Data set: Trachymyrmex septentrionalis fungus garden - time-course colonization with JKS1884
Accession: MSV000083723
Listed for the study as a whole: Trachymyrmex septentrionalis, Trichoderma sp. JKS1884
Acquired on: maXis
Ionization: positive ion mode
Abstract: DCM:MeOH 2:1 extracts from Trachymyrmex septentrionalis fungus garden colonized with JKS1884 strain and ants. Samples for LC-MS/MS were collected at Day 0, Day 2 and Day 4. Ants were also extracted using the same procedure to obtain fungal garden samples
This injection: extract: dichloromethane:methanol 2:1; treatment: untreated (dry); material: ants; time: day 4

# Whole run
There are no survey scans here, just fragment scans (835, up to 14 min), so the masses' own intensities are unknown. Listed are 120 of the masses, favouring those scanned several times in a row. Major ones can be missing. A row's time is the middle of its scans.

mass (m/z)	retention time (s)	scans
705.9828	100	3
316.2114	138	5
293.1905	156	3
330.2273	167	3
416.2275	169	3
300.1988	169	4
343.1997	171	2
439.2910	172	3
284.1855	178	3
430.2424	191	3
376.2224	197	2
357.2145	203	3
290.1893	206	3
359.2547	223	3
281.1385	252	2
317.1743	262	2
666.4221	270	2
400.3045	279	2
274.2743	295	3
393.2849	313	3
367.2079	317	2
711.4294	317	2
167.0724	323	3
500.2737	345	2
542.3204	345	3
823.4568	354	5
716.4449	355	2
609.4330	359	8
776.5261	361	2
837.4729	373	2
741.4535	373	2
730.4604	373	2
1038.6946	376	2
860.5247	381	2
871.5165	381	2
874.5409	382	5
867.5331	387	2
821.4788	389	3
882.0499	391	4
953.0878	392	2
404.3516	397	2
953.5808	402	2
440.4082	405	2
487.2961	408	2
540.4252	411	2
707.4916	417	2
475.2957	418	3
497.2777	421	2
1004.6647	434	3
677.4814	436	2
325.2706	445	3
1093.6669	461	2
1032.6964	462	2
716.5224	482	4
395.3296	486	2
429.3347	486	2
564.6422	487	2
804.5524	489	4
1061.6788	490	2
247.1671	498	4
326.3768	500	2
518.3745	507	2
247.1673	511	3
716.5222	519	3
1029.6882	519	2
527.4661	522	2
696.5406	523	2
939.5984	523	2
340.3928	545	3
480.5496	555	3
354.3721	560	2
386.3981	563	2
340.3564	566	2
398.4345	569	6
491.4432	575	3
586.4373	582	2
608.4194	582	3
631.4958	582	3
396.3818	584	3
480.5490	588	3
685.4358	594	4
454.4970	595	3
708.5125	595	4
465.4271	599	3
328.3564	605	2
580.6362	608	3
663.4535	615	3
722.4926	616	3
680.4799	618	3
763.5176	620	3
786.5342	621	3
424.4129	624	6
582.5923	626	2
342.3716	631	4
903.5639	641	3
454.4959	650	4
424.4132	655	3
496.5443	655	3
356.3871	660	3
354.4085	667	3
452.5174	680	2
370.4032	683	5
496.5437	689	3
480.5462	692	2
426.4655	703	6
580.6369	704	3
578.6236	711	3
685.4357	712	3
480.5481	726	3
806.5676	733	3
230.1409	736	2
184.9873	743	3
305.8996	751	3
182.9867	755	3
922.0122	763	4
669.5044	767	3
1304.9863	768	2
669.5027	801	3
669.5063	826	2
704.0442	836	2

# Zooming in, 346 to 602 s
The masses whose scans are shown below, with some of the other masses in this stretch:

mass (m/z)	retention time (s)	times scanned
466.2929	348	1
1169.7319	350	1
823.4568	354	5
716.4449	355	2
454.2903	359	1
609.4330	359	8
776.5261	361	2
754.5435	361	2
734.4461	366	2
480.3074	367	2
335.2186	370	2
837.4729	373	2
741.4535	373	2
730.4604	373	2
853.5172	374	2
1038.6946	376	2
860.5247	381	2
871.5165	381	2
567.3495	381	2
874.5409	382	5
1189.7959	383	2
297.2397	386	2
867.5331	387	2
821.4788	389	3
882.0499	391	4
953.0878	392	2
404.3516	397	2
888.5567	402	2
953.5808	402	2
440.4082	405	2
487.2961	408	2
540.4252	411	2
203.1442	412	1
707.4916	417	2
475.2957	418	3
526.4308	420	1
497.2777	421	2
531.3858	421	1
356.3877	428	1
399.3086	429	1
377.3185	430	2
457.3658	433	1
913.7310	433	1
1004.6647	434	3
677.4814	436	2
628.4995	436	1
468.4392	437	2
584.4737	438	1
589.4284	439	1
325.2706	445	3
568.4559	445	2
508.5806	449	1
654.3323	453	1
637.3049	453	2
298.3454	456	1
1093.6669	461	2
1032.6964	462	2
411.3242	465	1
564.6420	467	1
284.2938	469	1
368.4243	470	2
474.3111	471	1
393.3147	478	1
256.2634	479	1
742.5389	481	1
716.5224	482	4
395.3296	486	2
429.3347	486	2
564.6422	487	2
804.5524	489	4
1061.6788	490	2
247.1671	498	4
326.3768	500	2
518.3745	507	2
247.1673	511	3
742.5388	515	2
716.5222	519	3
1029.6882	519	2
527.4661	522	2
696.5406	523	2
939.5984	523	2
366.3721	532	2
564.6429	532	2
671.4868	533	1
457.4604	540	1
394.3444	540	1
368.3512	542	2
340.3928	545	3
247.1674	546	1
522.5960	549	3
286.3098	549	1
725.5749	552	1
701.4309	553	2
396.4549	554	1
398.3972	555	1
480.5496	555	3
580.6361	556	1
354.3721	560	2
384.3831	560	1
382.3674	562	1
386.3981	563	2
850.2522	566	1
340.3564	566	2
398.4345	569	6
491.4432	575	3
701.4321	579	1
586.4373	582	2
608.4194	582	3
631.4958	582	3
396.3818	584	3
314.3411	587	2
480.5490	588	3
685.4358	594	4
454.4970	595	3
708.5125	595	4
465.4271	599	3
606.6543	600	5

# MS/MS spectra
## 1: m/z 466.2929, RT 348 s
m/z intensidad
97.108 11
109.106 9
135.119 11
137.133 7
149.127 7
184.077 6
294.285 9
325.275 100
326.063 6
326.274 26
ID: Ion formula C22H45NO7P+; adduct and structure open. (p = 1.00).
Peaks: 325.275 = C20H37O3+ | 184.077 = C12H10NO+ | 137.133 = C10H17+

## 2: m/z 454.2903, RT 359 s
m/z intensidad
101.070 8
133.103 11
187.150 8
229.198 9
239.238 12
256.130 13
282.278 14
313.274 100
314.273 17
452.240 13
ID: Level 3: LPE 16:0 | C21H44NO7P | [M+H]+. The spectrum gives chain length, not branching or attachment site.
Peaks: 313.274 = C19H37O3+ | 256.130 = C9H23NO5P+ | 239.238 = C16H31O+ | 187.150 = C14H19+ | 133.103 = C10H13+

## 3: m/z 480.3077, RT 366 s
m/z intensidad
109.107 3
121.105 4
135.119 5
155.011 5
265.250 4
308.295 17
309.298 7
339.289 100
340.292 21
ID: Lipid: LPE 18:1 (C23H46NO7P, [M+H]+). The chain is known only by its carbons and double bonds.
Peaks: 339.289 = C21H39O3+ | 308.295 = C20H38NO+ | 155.011 = C3H8O5P+

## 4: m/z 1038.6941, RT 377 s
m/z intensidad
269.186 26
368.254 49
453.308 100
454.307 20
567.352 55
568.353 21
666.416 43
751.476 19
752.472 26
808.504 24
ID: C50H92N11O12+; most likely C50H91N11O12 as [M+H]+. No structure assigned. (p = 0.92). Likely class: Polypeptides.
Structure candidates for C50H91N11O12 [M+H]+, most likely first: 0.48 CCCCCCCC(=O)NC(C)(C)C(=O)NCC(=O)NC(C(=O)NC(C)(C)C(=O)NCC(=O)NCC(=O)NC(C(=O)NC(C)(C)C(=O)NCC(=O)NC(C(=O)NC(CO)CC(C)C)C(C)CC)C(C)C)C(C)C | 0.52 something else

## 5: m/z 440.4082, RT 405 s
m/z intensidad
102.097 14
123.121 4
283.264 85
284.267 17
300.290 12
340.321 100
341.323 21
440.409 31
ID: C27H54NO3+; most likely C27H53NO3 as [M+H]+. No structure assigned. (p = 0.97).
Peaks: 440.409 = precursor | 340.321 = C21H42NO2+ | 300.290 = C18H38NO2+ | 283.264 = C18H35O2+
Structure candidates for C27H53NO3 [M+H]+, most likely first: 0.21 CCCCCCCCCCCCCCCC(=O)OCCN1C(C)(C)CC(O)CC1(C)C (in silico) | 0.79 something else

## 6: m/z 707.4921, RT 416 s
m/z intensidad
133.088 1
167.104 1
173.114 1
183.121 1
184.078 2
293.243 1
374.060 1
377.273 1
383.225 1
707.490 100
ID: Best ion formula, uncertain: C35H72NaO12+. Another ion of the same compound would help confirm this.

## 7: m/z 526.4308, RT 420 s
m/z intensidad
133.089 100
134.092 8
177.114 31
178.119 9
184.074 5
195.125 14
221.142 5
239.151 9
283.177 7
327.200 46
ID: Best ion formula, uncertain: C27H60NO8+. The call may need more than this one scan. (p = 0.74).
Peaks: 283.177 = C12H27O7+ | 239.151 = C10H23O6+ | 195.125 = C8H19O5+

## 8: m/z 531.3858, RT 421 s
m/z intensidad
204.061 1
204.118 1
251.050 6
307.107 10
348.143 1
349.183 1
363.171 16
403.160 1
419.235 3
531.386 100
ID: Ion formula C27H56NaO8+; adduct and structure open. Another ion of the same compound would help confirm this.

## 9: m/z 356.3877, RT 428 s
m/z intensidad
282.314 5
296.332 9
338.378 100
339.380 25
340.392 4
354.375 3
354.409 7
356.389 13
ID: C23H50NO+; most likely C23H49NO as [M+H]+. No structure assigned. (p = 0.94).
Peaks: 356.389 = precursor | 338.378 = C23H48N+ (loss of H2O) | 296.332 = C20H42N+ (loss of C3H8O)

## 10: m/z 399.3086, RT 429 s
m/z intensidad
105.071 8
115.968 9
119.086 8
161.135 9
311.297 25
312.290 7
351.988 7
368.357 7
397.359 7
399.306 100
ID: Fragments with one fitting formula: 119.086 C9H11+, 105.071 C8H9+. Formula: undetermined. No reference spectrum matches.

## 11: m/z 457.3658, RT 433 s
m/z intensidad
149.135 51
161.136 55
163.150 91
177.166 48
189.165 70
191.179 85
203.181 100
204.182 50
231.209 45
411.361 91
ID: Ion formula C30H49O3+; adduct and structure open. A better scan would help confirm this.

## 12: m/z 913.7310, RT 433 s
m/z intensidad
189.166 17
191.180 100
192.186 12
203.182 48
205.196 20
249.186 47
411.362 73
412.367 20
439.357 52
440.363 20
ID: Ion formula C60H97O6+; adduct and structure open. (p = 0.96).
Peaks: 439.357 = C30H47O2+ | 411.362 = C29H47O+ | 249.186 = C16H25O2+ | 205.196 = C15H25+ | 191.180 = C14H23+ | 189.166 = C14H21+

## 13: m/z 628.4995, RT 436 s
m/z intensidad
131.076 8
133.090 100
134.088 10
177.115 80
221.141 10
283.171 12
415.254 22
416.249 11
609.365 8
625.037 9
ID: Best ion formula, uncertain: C32H70NO10+. (p = 0.79). Likely class: Organooxygen compounds.
Peaks: 416.249 = C17H38NO10+ | 415.254 = C18H39O10+ | 283.171 = C19H23O2+ | 221.141 = C13H19NO2+• | 177.115 = C11H15NO+•

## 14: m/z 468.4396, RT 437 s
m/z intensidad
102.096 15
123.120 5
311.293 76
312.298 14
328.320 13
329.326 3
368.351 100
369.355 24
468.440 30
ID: Ion formula C29H58NO3+; adduct and structure open. A better scan would help confirm this.

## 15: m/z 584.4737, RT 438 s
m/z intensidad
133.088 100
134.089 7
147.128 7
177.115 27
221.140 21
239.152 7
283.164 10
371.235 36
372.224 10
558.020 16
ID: Best ion formula, uncertain: C30H66NO9+.

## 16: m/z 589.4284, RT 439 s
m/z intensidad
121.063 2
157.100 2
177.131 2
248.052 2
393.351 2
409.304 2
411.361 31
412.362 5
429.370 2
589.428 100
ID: Tentatively CCCCCCCCCCCCCCOCCOCCOCCOCCOCCOCCOCCOCCO or a related isomer (C30H62O9, [M+Na]+). Another ion of the same compound would help confirm this. (p = 0.56)

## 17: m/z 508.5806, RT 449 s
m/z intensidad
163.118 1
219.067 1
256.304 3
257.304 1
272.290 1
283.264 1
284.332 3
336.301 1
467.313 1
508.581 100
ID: Best ion formula, uncertain: C35H74N+.

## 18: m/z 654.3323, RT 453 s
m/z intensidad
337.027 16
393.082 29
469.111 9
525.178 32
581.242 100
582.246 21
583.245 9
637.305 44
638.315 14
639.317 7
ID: [M+NH4]+ of C33H50O8P2; best candidate, uncertain: CC(C)(C)c1ccc(OP2(=O)OCC3(CO2)COP(=O)(Oc2ccc(C(C)(C)C)cc2C(C)(C)C)OC3)c(C(C)(C)C)c1. A better scan would help confirm this. (p = 0.60).
Peaks: 638.315 = C33H52O8P2+• | 637.305 = C33H51O8P2+ (loss of NH3) | 581.242 = C29H43O8P2+ (loss of C4H11N)
Structure candidates for C33H50O8P2 [M+NH4]+, most likely first: 0.60 CC(C)(C)c1ccc(OP2(=O)OCC3(CO2)COP(=O)(Oc2ccc(C(C)(C)C)cc2C(C)(C)C)OC3)c(C(C)(C)C)c1 | 0.40 something else

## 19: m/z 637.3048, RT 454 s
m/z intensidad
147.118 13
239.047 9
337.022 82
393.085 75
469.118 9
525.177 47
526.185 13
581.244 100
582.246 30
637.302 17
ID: Appears at about the same time as scan 18, and the two masses fit one molecule, C33H50O8P2, as [M+NH4]+ there and [M+H]+ here. That would make the ion C33H51O8P2+.

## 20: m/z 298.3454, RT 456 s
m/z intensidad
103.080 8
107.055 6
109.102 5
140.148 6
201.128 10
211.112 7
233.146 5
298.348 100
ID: Best ion formula, uncertain: C20H44N+.

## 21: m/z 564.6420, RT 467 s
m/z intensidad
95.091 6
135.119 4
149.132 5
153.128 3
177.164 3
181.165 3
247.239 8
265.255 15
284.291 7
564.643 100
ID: Best ion formula, uncertain: C39H82N+.

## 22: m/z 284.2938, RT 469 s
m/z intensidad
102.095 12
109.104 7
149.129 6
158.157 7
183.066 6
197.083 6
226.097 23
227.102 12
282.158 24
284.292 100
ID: Formula: undetermined. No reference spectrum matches.

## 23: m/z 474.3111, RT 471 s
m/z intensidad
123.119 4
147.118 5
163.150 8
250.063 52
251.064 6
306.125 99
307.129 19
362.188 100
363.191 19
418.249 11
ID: Best ion formula, uncertain: C28H45NO3P+. (p = 0.72). Likely class: Benzene and substituted derivatives.
Peaks: 362.188 = C20H29NO3P+ | 306.125 = C16H21NO3P+ | 250.063 = C12H13NO3P+ | 147.118 = C11H15+
Structure candidates for C28H44NO3P [M+H]+, most likely first: 0.18 CC(C)(C)c1ccc(OP(N)(=O)Oc2ccc(C(C)(C)C)cc2C(C)(C)C)c(C(C)(C)C)c1 (in silico) | 0.82 something else

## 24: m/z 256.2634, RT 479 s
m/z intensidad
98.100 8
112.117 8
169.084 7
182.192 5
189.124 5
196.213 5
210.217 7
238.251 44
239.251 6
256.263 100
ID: Best ion formula, uncertain: C16H34NO+.

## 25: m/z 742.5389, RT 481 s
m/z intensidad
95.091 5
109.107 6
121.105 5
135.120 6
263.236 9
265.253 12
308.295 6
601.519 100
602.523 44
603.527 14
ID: Fragments are those of a phosphatidylethanolamine. Mass fits PE 36:3, C41H76NO8P, as [M+H]+. Only the total of carbons and double bonds is known.
Peaks: 601.519 = C39H69O4+ | 308.295 = C20H38NO+ | 265.253 = C18H33O+

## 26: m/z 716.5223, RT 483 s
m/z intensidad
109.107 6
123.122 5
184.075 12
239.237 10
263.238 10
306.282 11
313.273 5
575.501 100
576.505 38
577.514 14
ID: Ion formula C39H75NO8P+; adduct and structure open. (p = 1.00).
Peaks: 313.273 = C19H37O3+ | 306.282 = C20H36NO+ | 263.238 = C18H31O+ | 239.237 = C16H31O+ | 184.075 = C5H15NO4P+

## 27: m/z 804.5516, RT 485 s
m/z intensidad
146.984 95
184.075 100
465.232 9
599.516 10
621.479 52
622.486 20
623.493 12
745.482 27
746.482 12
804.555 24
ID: Ion formula C44H80NNaO8P+; adduct and structure open. (p = 0.98).
Peaks: 804.555 = precursor | 746.482 = C40H70NNaO8P+ (loss of C4H10) | 745.482 = C41H71NaO8P+ (loss of C3H9N) | 146.984 = C4H4O4P+

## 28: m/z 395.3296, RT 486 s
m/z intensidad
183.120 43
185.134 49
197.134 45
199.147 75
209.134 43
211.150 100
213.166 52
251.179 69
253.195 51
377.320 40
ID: Ion formula C28H43O+; adduct and structure open. (p = 1.00).
Peaks: 377.320 = C28H41+ (loss of H2O) | 253.195 = C19H25+ | 251.179 = C19H23+ | 213.166 = C16H21+ | 211.150 = C16H19+ | 209.134 = C16H17+ | 197.134 = C15H17+ | 185.134 = C14H17+
Structure candidates, most likely first: 0.21 Cerevisterol, CC(C)C(C)C=CC(C)C1CCC2C3=CC(O)C4(O)CC(O)CCC4(C)C3CCC21C as [M+H-2H2O]+ | 0.14 ergosta-5,7,22,24(28)-tetraen-3beta-ol, C=C(C=CC(C)C1CCC2C3=CC=C4CC(O)CCC4(C)C3CCC21C)C(C)C as [M+H]+ | 0.06 2beta,3beta,12alpha-trihydroxyergosta-7,22-diene, CC(C)C(C)C=CC(C)C1CCC2C3=CCC4CC(O)C(O)CC4(C)C3CC(O)C21C as [M+H-2H2O]+ | 0.59 something else

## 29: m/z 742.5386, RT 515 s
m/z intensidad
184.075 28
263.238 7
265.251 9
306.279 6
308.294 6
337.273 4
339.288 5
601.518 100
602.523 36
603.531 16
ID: Ion formula C41H77NO8P+; adduct and structure open. (p = 0.99). Likely class: Glycerophospholipids.
Peaks: 601.518 = C39H69O4+ | 308.294 = C20H38NO+ | 306.279 = C20H36NO+ | 263.238 = C18H31O+ | 184.075 = C5H15NO4P+

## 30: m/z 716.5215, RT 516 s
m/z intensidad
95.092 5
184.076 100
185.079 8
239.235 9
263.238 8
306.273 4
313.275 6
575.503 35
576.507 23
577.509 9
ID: Ion formula C39H75NO8P+; adduct and structure open. (p = 1.00). Likely class: Glycerophospholipids.
Peaks: 575.503 = C37H67O4+ | 313.275 = C19H37O3+ | 263.238 = C18H31O+ | 184.076 = C12H10NO+

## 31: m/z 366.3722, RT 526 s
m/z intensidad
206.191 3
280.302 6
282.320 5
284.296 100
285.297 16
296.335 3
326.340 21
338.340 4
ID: Tentatively N-cyclohexyloctadecanamide, CCCCCCCCCCCCCCCCCC(=O)NC1CCCCC1 or a related isomer (C24H47NO, [M+H]+). (p = 0.62).
Peaks: 284.296 = C18H38NO+ (loss of C6H10) | 280.302 = C19H38N+ (loss of C5H10O)

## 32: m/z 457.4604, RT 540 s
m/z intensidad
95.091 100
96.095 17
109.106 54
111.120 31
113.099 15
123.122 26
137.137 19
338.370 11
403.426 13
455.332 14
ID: Best ion formula, uncertain: C29H61O3+. Another ion of the same compound would help confirm this. Some main peaks are unassigned, so the spectrum may be mixed.

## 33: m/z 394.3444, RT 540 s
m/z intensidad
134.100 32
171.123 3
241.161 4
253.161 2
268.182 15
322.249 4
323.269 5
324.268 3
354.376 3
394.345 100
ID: Formula: undetermined. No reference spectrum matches.

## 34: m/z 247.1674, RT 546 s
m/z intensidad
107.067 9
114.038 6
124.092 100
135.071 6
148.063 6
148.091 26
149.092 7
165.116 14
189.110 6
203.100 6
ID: Best ion formula, uncertain: C12H19N6+. A better scan would help confirm this. Some main peaks are unassigned, so the spectrum may be mixed.

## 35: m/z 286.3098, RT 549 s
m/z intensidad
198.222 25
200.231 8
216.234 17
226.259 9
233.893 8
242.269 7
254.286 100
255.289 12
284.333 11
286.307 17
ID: C18H40NO+; most likely C18H39NO as [M+H]+. No structure assigned. A better scan would help confirm this. (p = 0.91).
Peaks: 254.286 = C17H36N+ (loss of CH4O) | 216.234 = C13H30NO+ (loss of C5H10) | 198.222 = C13H28N+ (loss of C5H12O)

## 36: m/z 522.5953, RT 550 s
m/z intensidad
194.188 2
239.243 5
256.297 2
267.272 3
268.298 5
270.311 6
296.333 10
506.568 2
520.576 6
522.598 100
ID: Best ion formula, uncertain: C36H76N+.

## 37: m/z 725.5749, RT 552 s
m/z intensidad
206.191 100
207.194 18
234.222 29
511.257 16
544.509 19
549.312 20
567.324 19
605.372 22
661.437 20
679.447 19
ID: Best ion formula, uncertain: C42H78NO8+. The selected precursor is its M+1 isotope peak.

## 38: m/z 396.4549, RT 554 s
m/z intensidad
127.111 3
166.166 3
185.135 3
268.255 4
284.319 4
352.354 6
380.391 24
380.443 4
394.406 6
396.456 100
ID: Best ion formula, uncertain: C27H58N+. A better scan would help confirm this.

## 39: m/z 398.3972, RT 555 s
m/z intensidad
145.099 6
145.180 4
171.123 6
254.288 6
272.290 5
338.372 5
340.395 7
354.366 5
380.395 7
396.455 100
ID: Best ion formula, uncertain: C25H52NO2+. Some main peaks are unassigned, so the spectrum may be mixed.

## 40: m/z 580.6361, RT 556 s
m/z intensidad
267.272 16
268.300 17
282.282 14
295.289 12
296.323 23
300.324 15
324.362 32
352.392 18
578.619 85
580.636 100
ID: Formula: undetermined. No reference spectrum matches.

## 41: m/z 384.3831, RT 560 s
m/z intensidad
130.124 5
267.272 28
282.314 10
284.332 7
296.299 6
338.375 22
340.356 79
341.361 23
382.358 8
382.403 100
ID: Ion formula C24H50NO2+; adduct and structure open. A better scan would help confirm this. Some main peaks are unassigned, so the spectrum may be mixed.

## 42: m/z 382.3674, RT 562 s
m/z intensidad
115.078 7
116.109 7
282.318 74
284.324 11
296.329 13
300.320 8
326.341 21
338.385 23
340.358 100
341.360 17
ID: Ion formula C24H48NO2+; adduct and structure open. A better scan would help confirm this. (p = 0.91).
Peaks: 340.358 = C22H46NO+ (loss of C2H2O) | 326.341 = C21H44NO+ (loss of C3H4O) | 282.318 = C19H40N+

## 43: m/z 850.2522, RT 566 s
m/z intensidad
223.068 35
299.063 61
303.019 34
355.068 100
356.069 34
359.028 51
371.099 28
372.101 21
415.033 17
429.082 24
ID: Reads as siloxane background ion. A better scan would help confirm this. (p = 0.93)

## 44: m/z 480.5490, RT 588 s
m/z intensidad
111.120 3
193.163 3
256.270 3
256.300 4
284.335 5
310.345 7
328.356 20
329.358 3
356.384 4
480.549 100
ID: Best ion formula, uncertain: C33H70N+.

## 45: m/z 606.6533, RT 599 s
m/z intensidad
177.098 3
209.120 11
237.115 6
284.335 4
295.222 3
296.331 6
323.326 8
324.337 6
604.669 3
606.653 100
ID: Reads as siloxane background ion. A better scan would help confirm this. (p = 0.93)

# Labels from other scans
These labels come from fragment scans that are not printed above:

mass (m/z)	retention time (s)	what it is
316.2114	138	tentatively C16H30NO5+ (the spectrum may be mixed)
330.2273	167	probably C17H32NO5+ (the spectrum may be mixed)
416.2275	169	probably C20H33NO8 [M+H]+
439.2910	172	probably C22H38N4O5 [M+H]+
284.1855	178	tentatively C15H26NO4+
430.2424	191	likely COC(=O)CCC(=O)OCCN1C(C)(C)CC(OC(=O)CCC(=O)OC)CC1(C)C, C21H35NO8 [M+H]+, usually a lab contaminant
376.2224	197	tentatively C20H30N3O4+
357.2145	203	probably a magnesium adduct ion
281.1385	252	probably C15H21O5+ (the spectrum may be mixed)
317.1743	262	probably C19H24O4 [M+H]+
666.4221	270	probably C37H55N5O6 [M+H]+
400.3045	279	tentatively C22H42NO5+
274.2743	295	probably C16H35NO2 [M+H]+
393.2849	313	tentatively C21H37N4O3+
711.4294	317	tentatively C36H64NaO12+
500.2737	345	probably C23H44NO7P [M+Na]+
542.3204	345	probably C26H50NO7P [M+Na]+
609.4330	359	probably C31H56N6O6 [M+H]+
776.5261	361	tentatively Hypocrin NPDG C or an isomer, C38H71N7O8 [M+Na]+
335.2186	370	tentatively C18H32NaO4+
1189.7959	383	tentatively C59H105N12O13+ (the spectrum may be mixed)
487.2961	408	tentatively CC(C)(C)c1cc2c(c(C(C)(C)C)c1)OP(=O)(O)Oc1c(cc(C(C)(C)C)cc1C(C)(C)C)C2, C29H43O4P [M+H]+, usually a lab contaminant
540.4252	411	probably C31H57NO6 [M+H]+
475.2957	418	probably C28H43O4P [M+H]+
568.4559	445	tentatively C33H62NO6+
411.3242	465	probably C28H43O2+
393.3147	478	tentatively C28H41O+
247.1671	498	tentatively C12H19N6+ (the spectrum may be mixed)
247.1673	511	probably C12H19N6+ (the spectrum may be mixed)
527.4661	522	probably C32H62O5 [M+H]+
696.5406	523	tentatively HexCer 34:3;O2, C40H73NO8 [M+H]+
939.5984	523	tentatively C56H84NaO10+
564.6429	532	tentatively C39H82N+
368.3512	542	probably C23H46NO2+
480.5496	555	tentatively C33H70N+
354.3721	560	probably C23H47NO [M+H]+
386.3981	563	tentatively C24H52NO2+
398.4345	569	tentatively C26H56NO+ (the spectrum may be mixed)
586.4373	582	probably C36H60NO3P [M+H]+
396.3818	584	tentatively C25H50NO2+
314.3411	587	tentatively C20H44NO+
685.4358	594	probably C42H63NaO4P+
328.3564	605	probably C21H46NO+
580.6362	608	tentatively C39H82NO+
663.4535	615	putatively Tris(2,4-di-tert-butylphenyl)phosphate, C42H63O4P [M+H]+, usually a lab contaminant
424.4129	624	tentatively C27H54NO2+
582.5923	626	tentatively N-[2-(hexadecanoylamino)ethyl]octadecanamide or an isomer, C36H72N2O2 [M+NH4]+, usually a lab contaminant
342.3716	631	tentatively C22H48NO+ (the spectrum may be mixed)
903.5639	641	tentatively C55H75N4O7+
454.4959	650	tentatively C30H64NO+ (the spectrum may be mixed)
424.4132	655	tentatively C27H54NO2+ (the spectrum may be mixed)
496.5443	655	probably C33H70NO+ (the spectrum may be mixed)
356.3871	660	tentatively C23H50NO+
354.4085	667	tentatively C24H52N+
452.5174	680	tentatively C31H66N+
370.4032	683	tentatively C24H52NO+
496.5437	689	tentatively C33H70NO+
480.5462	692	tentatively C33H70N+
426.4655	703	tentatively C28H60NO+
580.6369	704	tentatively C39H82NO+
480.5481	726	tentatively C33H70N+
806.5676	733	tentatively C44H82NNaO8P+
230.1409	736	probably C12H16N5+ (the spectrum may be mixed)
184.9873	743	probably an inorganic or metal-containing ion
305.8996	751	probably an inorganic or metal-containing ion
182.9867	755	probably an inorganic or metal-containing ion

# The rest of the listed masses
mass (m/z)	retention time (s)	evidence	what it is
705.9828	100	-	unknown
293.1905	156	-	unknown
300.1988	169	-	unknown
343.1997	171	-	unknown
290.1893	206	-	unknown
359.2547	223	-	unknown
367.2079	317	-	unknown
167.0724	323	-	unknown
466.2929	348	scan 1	C22H45NO7P+
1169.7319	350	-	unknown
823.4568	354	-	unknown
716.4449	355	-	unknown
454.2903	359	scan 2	LPE 16:0, C21H44NO7P [M+H]+
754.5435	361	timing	probably [M+H]+ of the molecule that gives 776.5261 (tentatively Hypocrin NPDG C or an isomer)
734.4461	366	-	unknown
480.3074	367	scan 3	LPE 18:1, C23H46NO7P [M+H]+
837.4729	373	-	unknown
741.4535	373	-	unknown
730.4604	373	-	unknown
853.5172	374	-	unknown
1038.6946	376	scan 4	probably C50H91N11O12 [M+H]+
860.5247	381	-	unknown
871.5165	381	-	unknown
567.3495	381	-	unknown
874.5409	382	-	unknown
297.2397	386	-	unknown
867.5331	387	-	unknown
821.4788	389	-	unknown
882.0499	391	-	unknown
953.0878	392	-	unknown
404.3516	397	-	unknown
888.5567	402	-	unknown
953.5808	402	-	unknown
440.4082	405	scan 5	probably C27H53NO3 [M+H]+
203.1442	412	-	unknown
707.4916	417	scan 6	tentatively C35H72NaO12+
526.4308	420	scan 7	tentatively C27H60NO8+
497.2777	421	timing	probably [M+Na]+ of the molecule that gives 475.2957 (C28H43O4P)
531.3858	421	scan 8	probably C27H56NaO8+
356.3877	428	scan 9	probably C23H49NO [M+H]+
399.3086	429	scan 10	unknown
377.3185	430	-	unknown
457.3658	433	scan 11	probably C30H49O3+
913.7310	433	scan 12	C60H97O6+
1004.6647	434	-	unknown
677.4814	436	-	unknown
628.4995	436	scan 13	tentatively C32H70NO10+
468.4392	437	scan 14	probably C29H58NO3+
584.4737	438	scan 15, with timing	probably [M+NH4]+ of the molecule that gives 589.4284 (tentatively CCCCCCCCCCCCCCOCCOCCOCCOCCOCCOCCOCCOCCO or an isomer), usually a lab contaminant
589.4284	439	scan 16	tentatively CCCCCCCCCCCCCCOCCOCCOCCOCCOCCOCCOCCOCCO or an isomer, C30H62O9 [M+Na]+, usually a lab contaminant
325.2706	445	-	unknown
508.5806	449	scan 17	tentatively C35H74N+
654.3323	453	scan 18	tentatively CC(C)(C)c1ccc(OP2(=O)OCC3(CO2)COP(=O)(Oc2ccc(C(C)(C)C)cc2C(C)(C)C)OC3)c(C(C)(C)C)c1, C33H50O8P2 [M+NH4]+, usually a lab contaminant
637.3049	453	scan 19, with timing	probably [M+H]+ of the molecule that gives 654.3323 (C33H50O8P2), usually a lab contaminant
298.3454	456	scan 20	tentatively C20H44N+
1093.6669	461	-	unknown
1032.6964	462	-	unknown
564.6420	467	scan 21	tentatively C39H82N+
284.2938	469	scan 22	unknown
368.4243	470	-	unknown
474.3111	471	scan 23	tentatively C28H45NO3P+
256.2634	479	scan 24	tentatively C16H34NO+
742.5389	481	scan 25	PE 36:3, C41H76NO8P [M+H]+
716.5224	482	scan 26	C39H75NO8P+
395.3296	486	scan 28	C28H43O+
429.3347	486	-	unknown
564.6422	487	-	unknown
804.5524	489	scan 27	C44H80NNaO8P+
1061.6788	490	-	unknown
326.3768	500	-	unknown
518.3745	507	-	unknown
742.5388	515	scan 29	C41H77NO8P+
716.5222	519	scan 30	C39H75NO8P+
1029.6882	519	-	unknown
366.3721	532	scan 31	tentatively N-cyclohexyloctadecanamide or an isomer, C24H47NO [M+H]+, usually a lab contaminant
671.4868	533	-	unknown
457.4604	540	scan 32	tentatively C29H61O3+ (the spectrum may be mixed)
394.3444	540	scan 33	unknown
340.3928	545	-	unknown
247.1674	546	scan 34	tentatively C12H19N6+ (the spectrum may be mixed)
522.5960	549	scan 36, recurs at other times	tentatively C36H76N+ (perhaps background, or a peak's tail)
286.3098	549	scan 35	probably C18H39NO [M+H]+
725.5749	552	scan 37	perhaps an isotope peak of C42H78NO8+
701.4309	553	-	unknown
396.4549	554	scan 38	tentatively C27H58N+
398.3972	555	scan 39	tentatively C25H52NO2+ (the spectrum may be mixed)
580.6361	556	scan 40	unknown
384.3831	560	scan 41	probably C24H50NO2+ (the spectrum may be mixed)
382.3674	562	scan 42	probably C24H48NO2+
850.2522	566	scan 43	probably a siloxane background ion
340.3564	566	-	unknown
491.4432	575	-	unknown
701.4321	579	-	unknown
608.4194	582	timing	probably [M+Na]+ of the molecule that gives 586.4373 (C36H60NO3P)
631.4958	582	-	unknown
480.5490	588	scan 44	tentatively C33H70N+
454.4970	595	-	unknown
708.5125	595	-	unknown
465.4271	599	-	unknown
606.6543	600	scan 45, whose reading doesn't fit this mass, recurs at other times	unknown (perhaps background, or a peak's tail)
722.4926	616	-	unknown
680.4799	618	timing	probably [M+NH4]+ of the molecule that gives 663.4535 (putatively Tris(2,4-di-tert-butylphenyl)phosphate), usually a lab contaminant
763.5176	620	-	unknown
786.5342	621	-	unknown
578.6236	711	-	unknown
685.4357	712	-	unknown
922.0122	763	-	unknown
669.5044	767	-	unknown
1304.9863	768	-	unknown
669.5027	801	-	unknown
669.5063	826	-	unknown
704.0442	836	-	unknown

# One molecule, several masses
- At 361 s, 2 masses probably come from one molecule, tentatively Hypocrin NPDG C or an isomer (C38H71N7O8): 776.5261 [M+Na]+ and 754.5435 [M+H]+.
- At 418 s, 2 masses probably come from one molecule, C28H43O4P: 475.2957 [M+H]+ and 497.2777 [M+Na]+.
- At 439 s, 2 masses probably come from one molecule, tentatively CCCCCCCCCCCCCCOCCOCCOCCOCCOCCOCCOCCOCCO or an isomer (C30H62O9), usually a lab contaminant: 589.4284 [M+Na]+ and 584.4737 [M+NH4]+.
- At 453 s, 2 masses probably come from one molecule, tentatively CC(C)(C)c1ccc(OP2(=O)OCC3(CO2)COP(=O)(Oc2ccc(C(C)(C)C)cc2C(C)(C)C)OC3)c(C(C)(C)C)c1 (C33H50O8P2), usually a lab contaminant: 654.3323 [M+NH4]+ and 637.3049 [M+H]+.
- At 582 s, 2 masses probably come from one molecule, C36H60NO3P: 586.4373 [M+H]+ and 608.4194 [M+Na]+.
- At 615 s, 2 masses probably come from one molecule, putatively Tris(2,4-di-tert-butylphenyl)phosphate (C42H63O4P), usually a lab contaminant: 663.4535 [M+H]+ and 680.4799 [M+NH4]+.